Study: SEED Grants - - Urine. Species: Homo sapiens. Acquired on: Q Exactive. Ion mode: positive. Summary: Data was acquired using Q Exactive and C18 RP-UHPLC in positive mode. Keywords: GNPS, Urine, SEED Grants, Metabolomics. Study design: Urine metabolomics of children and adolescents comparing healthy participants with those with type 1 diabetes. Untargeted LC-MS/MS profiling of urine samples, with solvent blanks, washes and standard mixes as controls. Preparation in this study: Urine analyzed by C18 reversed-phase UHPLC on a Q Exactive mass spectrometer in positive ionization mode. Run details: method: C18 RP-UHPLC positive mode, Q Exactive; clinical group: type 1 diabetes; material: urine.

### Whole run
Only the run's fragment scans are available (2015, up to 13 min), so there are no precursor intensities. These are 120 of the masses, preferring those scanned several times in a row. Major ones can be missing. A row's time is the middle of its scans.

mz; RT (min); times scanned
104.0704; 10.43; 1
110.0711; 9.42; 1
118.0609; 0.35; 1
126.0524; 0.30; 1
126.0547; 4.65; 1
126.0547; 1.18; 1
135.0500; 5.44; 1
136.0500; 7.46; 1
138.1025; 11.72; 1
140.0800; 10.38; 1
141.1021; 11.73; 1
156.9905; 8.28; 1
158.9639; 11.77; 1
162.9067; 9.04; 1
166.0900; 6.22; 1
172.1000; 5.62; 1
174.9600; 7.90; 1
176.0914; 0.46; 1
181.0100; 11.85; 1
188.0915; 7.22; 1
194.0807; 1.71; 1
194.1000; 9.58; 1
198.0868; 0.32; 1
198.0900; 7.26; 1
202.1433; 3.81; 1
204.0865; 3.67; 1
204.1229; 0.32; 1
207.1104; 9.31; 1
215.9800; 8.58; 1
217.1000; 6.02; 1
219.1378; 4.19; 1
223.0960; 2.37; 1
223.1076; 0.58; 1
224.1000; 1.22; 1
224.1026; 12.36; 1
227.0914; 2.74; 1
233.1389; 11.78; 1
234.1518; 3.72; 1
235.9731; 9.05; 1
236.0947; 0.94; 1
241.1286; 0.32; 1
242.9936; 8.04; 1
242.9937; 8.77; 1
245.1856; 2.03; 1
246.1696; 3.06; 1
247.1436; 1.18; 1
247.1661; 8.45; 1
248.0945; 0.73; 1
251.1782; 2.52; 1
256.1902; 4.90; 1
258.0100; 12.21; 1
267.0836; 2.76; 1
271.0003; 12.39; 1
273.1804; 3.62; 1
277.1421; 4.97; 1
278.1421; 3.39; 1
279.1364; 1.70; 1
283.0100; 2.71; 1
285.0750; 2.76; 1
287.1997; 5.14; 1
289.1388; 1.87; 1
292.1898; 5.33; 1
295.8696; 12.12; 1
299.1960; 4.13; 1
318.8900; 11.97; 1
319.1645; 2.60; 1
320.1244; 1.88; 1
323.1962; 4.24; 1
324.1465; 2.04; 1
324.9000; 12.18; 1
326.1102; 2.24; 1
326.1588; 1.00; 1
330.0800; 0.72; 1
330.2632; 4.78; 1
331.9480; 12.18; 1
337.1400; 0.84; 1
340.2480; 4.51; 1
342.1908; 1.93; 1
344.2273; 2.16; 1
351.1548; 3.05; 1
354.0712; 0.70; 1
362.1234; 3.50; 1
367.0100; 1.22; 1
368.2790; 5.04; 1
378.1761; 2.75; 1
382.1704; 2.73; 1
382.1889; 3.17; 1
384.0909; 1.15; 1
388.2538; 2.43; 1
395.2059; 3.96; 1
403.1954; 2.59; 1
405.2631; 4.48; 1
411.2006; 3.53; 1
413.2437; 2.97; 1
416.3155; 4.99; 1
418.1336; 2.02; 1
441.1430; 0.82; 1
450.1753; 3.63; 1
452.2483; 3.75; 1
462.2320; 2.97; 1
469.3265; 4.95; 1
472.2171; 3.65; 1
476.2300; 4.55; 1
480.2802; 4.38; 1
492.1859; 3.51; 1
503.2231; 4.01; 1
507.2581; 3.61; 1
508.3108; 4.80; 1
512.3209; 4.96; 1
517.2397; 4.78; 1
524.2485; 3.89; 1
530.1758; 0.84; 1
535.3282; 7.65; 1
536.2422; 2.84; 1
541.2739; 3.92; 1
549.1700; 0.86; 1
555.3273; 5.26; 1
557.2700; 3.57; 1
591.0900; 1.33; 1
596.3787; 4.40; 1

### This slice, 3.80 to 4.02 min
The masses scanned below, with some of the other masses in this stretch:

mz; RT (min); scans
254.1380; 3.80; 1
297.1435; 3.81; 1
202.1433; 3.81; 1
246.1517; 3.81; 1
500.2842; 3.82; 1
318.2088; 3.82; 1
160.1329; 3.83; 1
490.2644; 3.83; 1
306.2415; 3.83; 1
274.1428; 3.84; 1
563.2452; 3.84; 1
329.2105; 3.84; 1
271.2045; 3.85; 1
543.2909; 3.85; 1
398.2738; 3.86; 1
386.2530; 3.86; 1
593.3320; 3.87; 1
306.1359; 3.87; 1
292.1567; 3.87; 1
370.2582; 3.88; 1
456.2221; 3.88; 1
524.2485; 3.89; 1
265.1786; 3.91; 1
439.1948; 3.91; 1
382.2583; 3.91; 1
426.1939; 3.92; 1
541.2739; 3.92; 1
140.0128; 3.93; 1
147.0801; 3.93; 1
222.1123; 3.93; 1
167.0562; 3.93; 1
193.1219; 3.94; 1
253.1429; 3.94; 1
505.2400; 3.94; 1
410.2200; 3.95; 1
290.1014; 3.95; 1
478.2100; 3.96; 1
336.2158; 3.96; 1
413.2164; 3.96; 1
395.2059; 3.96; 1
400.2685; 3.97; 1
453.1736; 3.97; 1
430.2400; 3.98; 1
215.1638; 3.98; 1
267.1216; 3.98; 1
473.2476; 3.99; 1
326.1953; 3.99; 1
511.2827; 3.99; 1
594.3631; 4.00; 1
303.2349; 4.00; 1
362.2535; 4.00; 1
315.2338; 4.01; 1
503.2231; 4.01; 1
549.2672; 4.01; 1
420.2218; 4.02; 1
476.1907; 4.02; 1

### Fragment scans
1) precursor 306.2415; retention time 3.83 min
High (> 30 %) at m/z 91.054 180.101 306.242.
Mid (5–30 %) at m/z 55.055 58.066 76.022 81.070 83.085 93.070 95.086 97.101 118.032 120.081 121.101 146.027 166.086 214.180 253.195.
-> Best ion formula, uncertain: C19H32NO2+. (p = 0.84).
Peak assignments: 306.242 = C19H32NO2+ precursor; 253.195 = C19H25+; 214.180 = C12H24NO2+; 180.101 = C10H14NO2+; 166.086 = C9H12NO2+; 121.101 = C9H13+; 120.081 = C8H10N+; 97.101 = C7H13+; 95.086 = C7H11+; 93.070 = C7H9+; 91.054 = C7H7+; 83.085 = C6H11+; 81.070 = C6H9+; 58.066 = C3H8N+; 55.055 = C4H7+
Ranked candidates for C19H28O2 [M+NH4]+: Dehydroepiandrosterone, CC12CCC3C(CC=C4CC(O)CCC43C)C1CCC2=O: 7%; androstanedione, CC12CCC3C(CCC4CC(=O)CCC43C)C1CCC2=O: 5%; not listed: 88%

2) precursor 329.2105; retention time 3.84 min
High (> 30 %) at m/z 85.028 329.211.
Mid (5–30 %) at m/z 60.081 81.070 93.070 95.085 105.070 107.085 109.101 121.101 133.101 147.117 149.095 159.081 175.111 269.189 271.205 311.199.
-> Ion formula C21H29O3+; adduct and structure open. (p = 1.00).
Peak assignments: 329.211 = C21H29O3+ precursor; 271.205 = C19H27O+; 269.189 = C19H25O+; 175.111 = C12H15O+; 159.081 = C11H11O+; 149.095 = C10H13O+; 147.117 = C11H15+; 133.101 = C10H13+; 121.101 = C9H13+; 109.101 = C8H13+; 107.085 = C8H11+; 105.070 = C8H9+; 95.085 = C7H11+; 93.070 = C7H9+; 85.028 = C4H5O2+; 81.070 = C6H9+

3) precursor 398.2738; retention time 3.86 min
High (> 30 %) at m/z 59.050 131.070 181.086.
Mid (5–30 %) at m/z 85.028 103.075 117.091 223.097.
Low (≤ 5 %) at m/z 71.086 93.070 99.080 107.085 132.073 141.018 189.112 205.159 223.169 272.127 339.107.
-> Likely formula C18H36O8 ([M+NH4]+, ion C18H40NO8+). (p = 0.95).
Peak assignments: 181.086 = C10H13O3+; 131.070 = C6H11O3+; 117.091 = C6H13O2+; 103.075 = C5H11O2+; 85.028 = C4H5O2+; 59.050 = C3H7O+
Ranked candidates for C18H36O8 [M+NH4]+: CC(O)COC(C)COC(C)COC(C)COC(C)COC(C)C(=O)O (in silico): 20%; CC(O)COC(C)COC(C)COC(C)C(=O)OC(C)COC(C)CO: 3%; not listed: 77%

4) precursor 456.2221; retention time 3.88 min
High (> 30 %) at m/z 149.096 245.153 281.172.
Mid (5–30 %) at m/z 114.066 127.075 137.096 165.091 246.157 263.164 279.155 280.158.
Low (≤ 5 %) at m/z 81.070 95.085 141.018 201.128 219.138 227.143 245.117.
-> Likely formula C22H30O9 ([M+NH4]+, ion C22H34NO9+). (p = 0.96). Class: Organooxygen compounds.
Peak assignments: 263.164 = C16H23O3+; 245.153 = C16H21O2+; 165.091 = C10H13O2+; 149.096 = C10H13O+; 137.096 = C9H13O+; 127.075 = C7H11O2+

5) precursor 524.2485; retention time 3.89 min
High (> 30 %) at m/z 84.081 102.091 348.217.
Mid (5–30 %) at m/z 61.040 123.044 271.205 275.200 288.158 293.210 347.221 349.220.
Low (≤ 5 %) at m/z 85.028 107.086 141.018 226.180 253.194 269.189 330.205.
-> Likely formula C26H37NO10 ([M+H]+, ion C26H38NO10+). (p = 0.72).
Peak assignments: 348.217 = C20H30NO4+; 347.221 = C21H31O4+; 330.205 = C20H28NO3+; 293.210 = C18H29O3+; 288.158 = C17H22NO3+; 275.200 = C18H27O2+; 271.205 = C19H27O+; 269.189 = C19H25O+; 141.018 = C6H5O4+; 123.044 = C7H7O2+; 102.091 = C5H12NO+; 84.081 = C5H10N+

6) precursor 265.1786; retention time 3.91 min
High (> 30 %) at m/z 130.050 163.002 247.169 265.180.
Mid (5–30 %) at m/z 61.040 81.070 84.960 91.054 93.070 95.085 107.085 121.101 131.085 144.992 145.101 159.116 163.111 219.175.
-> Ion formula C16H25O3+; adduct and structure open. (p = 0.94).
Peak assignments: 265.180 = C16H25O3+ precursor; 247.169 = C16H23O2+; 219.175 = C15H23O+; 163.111 = C11H15O+; 159.116 = C12H15+; 145.101 = C11H13+; 131.085 = C10H11+; 121.101 = C9H13+; 107.085 = C8H11+; 95.085 = C7H11+; 93.070 = C7H9+; 91.054 = C7H7+; 81.070 = C6H9+

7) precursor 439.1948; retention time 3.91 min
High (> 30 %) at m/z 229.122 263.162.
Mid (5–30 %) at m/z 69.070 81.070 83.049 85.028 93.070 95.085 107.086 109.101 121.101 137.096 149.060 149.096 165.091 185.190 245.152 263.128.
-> Appears at about the same time as scan 4, and the two masses fit one molecule, C22H30O9, as [M+NH4]+ there and [M+H]+ here. Going by this scan only: Best ion formula, uncertain: C20H32NaO9+. This scan alone may not settle the call. (p = 0.73).
Peak assignments: 263.162 = C14H24NaO3+; 263.128 = C15H19O4+; 245.152 = C14H22NaO2+; 229.122 = C15H17O2+; 185.190 = C12H25O+; 165.091 = C10H13O2+; 149.096 = C10H13O+; 149.060 = C9H9O2+; 137.096 = C9H13O+; 121.101 = C9H13+; 109.101 = C8H13+; 107.086 = C8H11+; 95.085 = C7H11+; 93.070 = C7H9+; 85.028 = C4H5O2+; 83.049 = C5H7O+; 81.070 = C6H9+; 69.070 = C5H9+

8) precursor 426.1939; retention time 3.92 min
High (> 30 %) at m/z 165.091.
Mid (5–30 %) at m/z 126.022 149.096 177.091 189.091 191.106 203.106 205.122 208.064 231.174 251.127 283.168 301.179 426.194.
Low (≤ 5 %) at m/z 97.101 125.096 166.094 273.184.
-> Likely formula C21H31NO6S ([M+H]+, ion C21H32NO6S+). (p = 0.82).
Peak assignments: 426.194 = C21H32NO6S+ precursor; 301.179 = C19H25O3+; 283.168 = C19H23O2+; 273.184 = C18H25O2+; 251.127 = C14H19O4+; 231.174 = C16H23O+; 208.064 = C7H14NO4S+; 205.122 = C13H17O2+; 203.106 = C13H15O2+; 191.106 = C12H15O2+; 189.091 = C12H13O2+; 177.091 = C11H13O2+; 165.091 = C10H13O2+; 149.096 = C10H13O+; 126.022 = C2H8NO3S+; 125.096 = C8H13O+; 97.101 = C7H13+

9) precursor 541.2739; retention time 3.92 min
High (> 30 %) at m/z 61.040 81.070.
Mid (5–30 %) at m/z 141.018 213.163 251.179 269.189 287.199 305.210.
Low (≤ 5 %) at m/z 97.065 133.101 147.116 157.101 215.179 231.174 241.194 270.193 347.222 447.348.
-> Best ion formula, uncertain: C26H41N2O10+. This ion alone may not settle the call. (p = 0.60).
Peak assignments: 305.210 = C19H29O3+; 287.199 = C19H27O2+; 269.189 = C19H25O+; 251.179 = C19H23+; 213.163 = C16H21+; 141.018 = C6H5O4+; 81.070 = C6H9+

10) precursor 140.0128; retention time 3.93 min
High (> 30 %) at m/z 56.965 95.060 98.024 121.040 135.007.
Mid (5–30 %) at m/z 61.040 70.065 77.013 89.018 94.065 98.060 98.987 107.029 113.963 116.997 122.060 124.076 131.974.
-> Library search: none. Formula: undetermined.

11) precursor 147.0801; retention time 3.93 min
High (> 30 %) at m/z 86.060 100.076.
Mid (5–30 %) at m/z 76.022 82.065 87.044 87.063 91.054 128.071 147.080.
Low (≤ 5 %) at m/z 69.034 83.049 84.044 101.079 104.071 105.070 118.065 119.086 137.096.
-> Best ion formula, uncertain: C10H11O+. Much of the strong signal is not assigned to this ion.

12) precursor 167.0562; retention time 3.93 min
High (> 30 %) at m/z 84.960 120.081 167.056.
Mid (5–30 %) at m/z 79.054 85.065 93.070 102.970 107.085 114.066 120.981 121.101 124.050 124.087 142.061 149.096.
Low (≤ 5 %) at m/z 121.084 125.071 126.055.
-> Likely formula C6H6N4O2 ([M+H]+, ion C6H7N4O2+). Much of the strong signal is not assigned to this ion.

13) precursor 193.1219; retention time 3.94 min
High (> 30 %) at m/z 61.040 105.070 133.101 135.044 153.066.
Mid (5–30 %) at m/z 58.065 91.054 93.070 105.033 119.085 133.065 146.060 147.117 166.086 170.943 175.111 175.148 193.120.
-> Likely Jasmonic acid, CCC=CCC1C(=O)CCC1CC(=O)O or a close isomer (C12H18O3, [M+H-H2O]+). (p = 0.75).
Peak assignments: 193.120 = C12H17O2+ precursor; 175.111 = C12H15O+; 147.117 = C11H15+; 135.044 = C8H7O2+; 133.101 = C10H13+; 133.065 = C9H9O+; 119.085 = C9H11+; 105.070 = C8H9+; 105.033 = C7H5O+; 93.070 = C7H9+; 91.054 = C7H7+
Ranked candidates for C12H18O3 [M+H-H2O]+: Jasmonic acid, CCC=CCC1C(=O)CCC1CC(=O)O: 30%; not listed: 70%

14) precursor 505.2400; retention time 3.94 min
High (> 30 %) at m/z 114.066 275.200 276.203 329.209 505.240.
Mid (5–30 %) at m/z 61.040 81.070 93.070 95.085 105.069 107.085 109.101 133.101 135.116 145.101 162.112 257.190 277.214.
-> Best ion formula, uncertain: C25H38NaO9+. (p = 0.59).
Peak assignments: 505.240 = C25H38NaO9+ precursor; 329.209 = C19H30NaO3+; 277.214 = C16H30NaO2+; 275.200 = C18H27O2+; 257.190 = C18H25O+; 145.101 = C11H13+; 135.116 = C10H15+; 133.101 = C10H13+; 109.101 = C8H13+; 107.085 = C8H11+; 105.069 = C8H9+; 95.085 = C7H11+; 93.070 = C7H9+; 81.070 = C6H9+

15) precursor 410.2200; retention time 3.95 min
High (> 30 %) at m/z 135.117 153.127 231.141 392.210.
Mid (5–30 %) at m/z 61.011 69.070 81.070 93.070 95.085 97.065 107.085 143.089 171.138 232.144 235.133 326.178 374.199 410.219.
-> Likely formula C18H35NO7S ([M+H]+, ion C18H36NO7S+). (p = 0.77).
Peak assignments: 410.219 = C18H36NO7S+ precursor; 392.210 = C18H34NO6S+; 374.199 = C18H32NO5S+; 326.178 = C17H28NO3S+; 231.141 = C12H23O2S+; 171.138 = C10H19O2+; 153.127 = C10H17O+; 143.089 = C8H15S+; 135.117 = C10H15+; 107.085 = C8H11+; 97.065 = C6H9O+; 95.085 = C7H11+; 93.070 = C7H9+; 81.070 = C6H9+; 69.070 = C5H9+; 61.011 = C2H5S+

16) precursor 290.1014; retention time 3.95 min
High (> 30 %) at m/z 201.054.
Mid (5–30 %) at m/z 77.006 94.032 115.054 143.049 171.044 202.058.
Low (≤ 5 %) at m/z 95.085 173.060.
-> Best ion formula, uncertain: C15H16NO5+. (p = 0.75). Class: Carboxylic acids and derivatives.
Peak assignments: 201.054 = C12H9O3+; 171.044 = C11H7O2+; 143.049 = C10H7O+; 115.054 = C9H7+

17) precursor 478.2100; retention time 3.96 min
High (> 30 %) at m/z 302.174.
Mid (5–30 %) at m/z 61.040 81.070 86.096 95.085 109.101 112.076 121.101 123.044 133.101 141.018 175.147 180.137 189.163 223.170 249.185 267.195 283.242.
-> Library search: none. Formula: undetermined. Small ions: 133.101 C10H13+, 123.044 C7H7O2+, 121.101 C9H13+, 112.076 C6H10NO+, 109.101 C8H13+, 95.085 C7H11+, 86.096 C5H12N+, 81.070 C6H9+.

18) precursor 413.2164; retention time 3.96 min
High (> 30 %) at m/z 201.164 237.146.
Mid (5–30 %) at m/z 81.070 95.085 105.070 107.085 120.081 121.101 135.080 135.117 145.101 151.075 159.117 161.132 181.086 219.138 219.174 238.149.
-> Likely formula C21H32O8 ([M+H]+, ion C21H33O8+). (p = 0.76).
Peak assignments: 219.174 = C15H23O+; 219.138 = C14H19O2+; 201.164 = C15H21+; 181.086 = C10H13O3+; 161.132 = C12H17+; 159.117 = C12H15+; 151.075 = C9H11O2+; 145.101 = C11H13+; 135.117 = C10H15+; 135.080 = C9H11O+; 121.101 = C9H13+; 107.085 = C8H11+; 105.070 = C8H9+; 95.085 = C7H11+; 81.070 = C6H9+

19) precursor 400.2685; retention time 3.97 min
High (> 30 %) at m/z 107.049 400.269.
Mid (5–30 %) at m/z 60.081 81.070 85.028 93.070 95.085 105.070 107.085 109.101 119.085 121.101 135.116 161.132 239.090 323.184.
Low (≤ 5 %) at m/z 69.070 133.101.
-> Likely formula C21H37NO6 ([M+H]+, ion C21H38NO6+). (p = 0.83).
Peak assignments: 400.269 = C21H38NO6+ precursor; 323.184 = C18H27O5+; 161.132 = C12H17+; 135.116 = C10H15+; 133.101 = C10H13+; 121.101 = C9H13+; 119.085 = C9H11+; 109.101 = C8H13+; 107.085 = C8H11+; 107.049 = C7H7O+; 105.070 = C8H9+; 95.085 = C7H11+; 93.070 = C7H9+; 85.028 = C4H5O2+; 81.070 = C6H9+; 69.070 = C5H9+; 60.081 = C3H10N+

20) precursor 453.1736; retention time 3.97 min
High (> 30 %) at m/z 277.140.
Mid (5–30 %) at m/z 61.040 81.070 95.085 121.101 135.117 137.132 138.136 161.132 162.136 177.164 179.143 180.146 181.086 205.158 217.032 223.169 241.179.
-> Best ion formula, uncertain: C22H29O10+. This scan alone may not settle the call. (p = 0.88).
Peak assignments: 241.179 = C14H25O3+; 223.169 = C14H23O2+; 205.158 = C14H21O+; 181.086 = C10H13O3+; 179.143 = C12H19O+; 177.164 = C13H21+; 161.132 = C12H17+; 137.132 = C10H17+; 135.117 = C10H15+; 121.101 = C9H13+; 95.085 = C7H11+; 81.070 = C6H9+

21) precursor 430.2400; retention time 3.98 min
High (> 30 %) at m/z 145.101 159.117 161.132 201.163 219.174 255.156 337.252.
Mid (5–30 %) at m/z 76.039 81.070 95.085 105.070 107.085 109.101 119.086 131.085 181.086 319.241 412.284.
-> Ion formula C19H37NNaO8+; adduct and structure open. This ion alone may not settle the call. (p = 0.94).
Peak assignments: 255.156 = C12H24NaO4+; 219.174 = C15H23O+; 201.163 = C15H21+; 181.086 = C10H13O3+; 161.132 = C12H17+; 159.117 = C12H15+; 145.101 = C11H13+; 131.085 = C10H11+; 119.086 = C9H11+; 109.101 = C8H13+; 107.085 = C8H11+; 105.070 = C8H9+; 95.085 = C7H11+; 81.070 = C6H9+; 76.039 = C2H6NO2+

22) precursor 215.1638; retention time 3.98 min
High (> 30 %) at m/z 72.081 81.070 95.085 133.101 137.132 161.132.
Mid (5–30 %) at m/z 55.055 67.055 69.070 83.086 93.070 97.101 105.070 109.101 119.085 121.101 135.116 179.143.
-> Likely formula C12H22O3 ([M+H]+, ion C12H23O3+). (p = 0.91).
Peak assignments: 179.143 = C12H19O+; 161.132 = C12H17+; 137.132 = C10H17+; 135.116 = C10H15+; 133.101 = C10H13+; 121.101 = C9H13+; 119.085 = C9H11+; 109.101 = C8H13+; 105.070 = C8H9+; 97.101 = C7H13+; 95.085 = C7H11+; 93.070 = C7H9+; 83.086 = C6H11+; 81.070 = C6H9+; 69.070 = C5H9+; 67.055 = C5H7+; 55.055 = C4H7+

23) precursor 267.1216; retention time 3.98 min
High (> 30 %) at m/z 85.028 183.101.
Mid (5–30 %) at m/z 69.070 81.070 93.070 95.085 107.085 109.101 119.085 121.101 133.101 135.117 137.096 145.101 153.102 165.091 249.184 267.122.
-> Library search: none. Candidate ion formulas, none certain: C14H19O5+ 0.60. Assuming C14H19O5+: assigned ions: 183.101 C10H15O3+, 165.091 C10H13O2+, 145.101 C11H13+, 137.096 C9H13O+, 135.117 C10H15+, 133.101 C10H13+, 121.101 C9H13+, 119.085 C9H11+, 109.101 C8H13+, 107.085 C8H11+, 95.085 C7H11+, 93.070 C7H9+, 85.028 C4H5O2+, 81.070 C6H9+, 69.070 C5H9+.

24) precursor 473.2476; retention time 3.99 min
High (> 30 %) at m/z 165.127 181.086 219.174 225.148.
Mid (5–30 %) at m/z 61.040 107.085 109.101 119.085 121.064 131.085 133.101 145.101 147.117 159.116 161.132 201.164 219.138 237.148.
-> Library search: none. Candidate ion formulas, none certain: C22H37N2O9+ 0.28. Small ions: 165.127 C11H17O+, 161.132 C12H17+, 159.116 C12H15+, 147.117 C11H15+, 145.101 C11H13+, 133.101 C10H13+, 131.085 C10H11+, 121.064 C8H9O+, 119.085 C9H11+, 109.101 C8H13+, 107.085 C8H11+.

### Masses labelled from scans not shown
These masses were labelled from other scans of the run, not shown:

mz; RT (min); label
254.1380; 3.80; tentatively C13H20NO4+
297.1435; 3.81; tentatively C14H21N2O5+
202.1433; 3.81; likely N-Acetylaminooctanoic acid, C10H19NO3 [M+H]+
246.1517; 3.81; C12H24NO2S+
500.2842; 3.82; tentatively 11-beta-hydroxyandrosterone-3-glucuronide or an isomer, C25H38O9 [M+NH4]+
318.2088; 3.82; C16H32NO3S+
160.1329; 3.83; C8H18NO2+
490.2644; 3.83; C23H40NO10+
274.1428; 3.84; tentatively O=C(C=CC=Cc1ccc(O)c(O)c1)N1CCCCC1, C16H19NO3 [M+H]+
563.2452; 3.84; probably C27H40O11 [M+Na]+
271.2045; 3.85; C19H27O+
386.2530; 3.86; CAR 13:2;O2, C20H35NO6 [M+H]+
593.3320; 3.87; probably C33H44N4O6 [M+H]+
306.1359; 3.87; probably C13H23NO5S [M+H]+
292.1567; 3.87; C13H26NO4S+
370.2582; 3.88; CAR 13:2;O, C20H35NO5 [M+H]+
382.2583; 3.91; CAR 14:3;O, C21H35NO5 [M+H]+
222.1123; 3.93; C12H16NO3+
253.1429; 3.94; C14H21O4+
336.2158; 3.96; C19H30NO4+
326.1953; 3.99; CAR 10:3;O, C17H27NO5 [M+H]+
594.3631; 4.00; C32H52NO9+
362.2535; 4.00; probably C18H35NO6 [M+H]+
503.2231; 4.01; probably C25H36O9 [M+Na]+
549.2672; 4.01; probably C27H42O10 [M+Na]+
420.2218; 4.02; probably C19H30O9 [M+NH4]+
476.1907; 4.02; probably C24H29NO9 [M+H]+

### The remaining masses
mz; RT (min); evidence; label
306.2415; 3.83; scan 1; tentatively C19H32NO2+
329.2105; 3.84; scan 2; C21H29O3+
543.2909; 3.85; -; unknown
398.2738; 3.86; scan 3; probably C18H36O8 [M+NH4]+
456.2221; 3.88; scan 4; probably C22H30O9 [M+NH4]+
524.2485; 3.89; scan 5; probably C26H37NO10 [M+H]+
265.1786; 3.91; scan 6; C16H25O3+
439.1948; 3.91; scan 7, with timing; tentatively C20H32NaO9+, though it may just be [M+H]+ of the molecule that gives 456.2221 (C22H30O9)
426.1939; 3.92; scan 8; probably C21H31NO6S [M+H]+
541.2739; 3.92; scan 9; tentatively C26H41N2O10+
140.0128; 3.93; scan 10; unknown
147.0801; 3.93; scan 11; tentatively C10H11O+ (the spectrum may be mixed)
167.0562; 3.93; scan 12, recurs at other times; probably C6H6N4O2 [M+H]+ (the spectrum may be mixed) (perhaps background, or a peak's tail)
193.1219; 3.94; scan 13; likely Jasmonic acid or an isomer, C12H18O3 [M+H-H2O]+
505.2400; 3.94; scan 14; tentatively C25H38NaO9+
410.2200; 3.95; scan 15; probably C18H35NO7S [M+H]+
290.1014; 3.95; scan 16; tentatively C15H16NO5+
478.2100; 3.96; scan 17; unknown
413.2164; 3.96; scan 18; probably C21H32O8 [M+H]+
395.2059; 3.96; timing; probably [M+H-H2O]+ of the molecule that gives 413.2164 (C21H32O8)
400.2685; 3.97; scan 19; probably C21H37NO6 [M+H]+
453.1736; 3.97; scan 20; tentatively C22H29O10+
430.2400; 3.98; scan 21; probably C19H37NNaO8+
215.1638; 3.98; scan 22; probably C12H22O3 [M+H]+
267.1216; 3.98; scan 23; unknown
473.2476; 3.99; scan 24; unknown
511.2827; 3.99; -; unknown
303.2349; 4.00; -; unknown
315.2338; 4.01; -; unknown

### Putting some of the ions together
- At 3.96 min, 2 masses probably come from one molecule, C21H32O8: 413.2164 [M+H]+ and 395.2059 [M+H-H2O]+.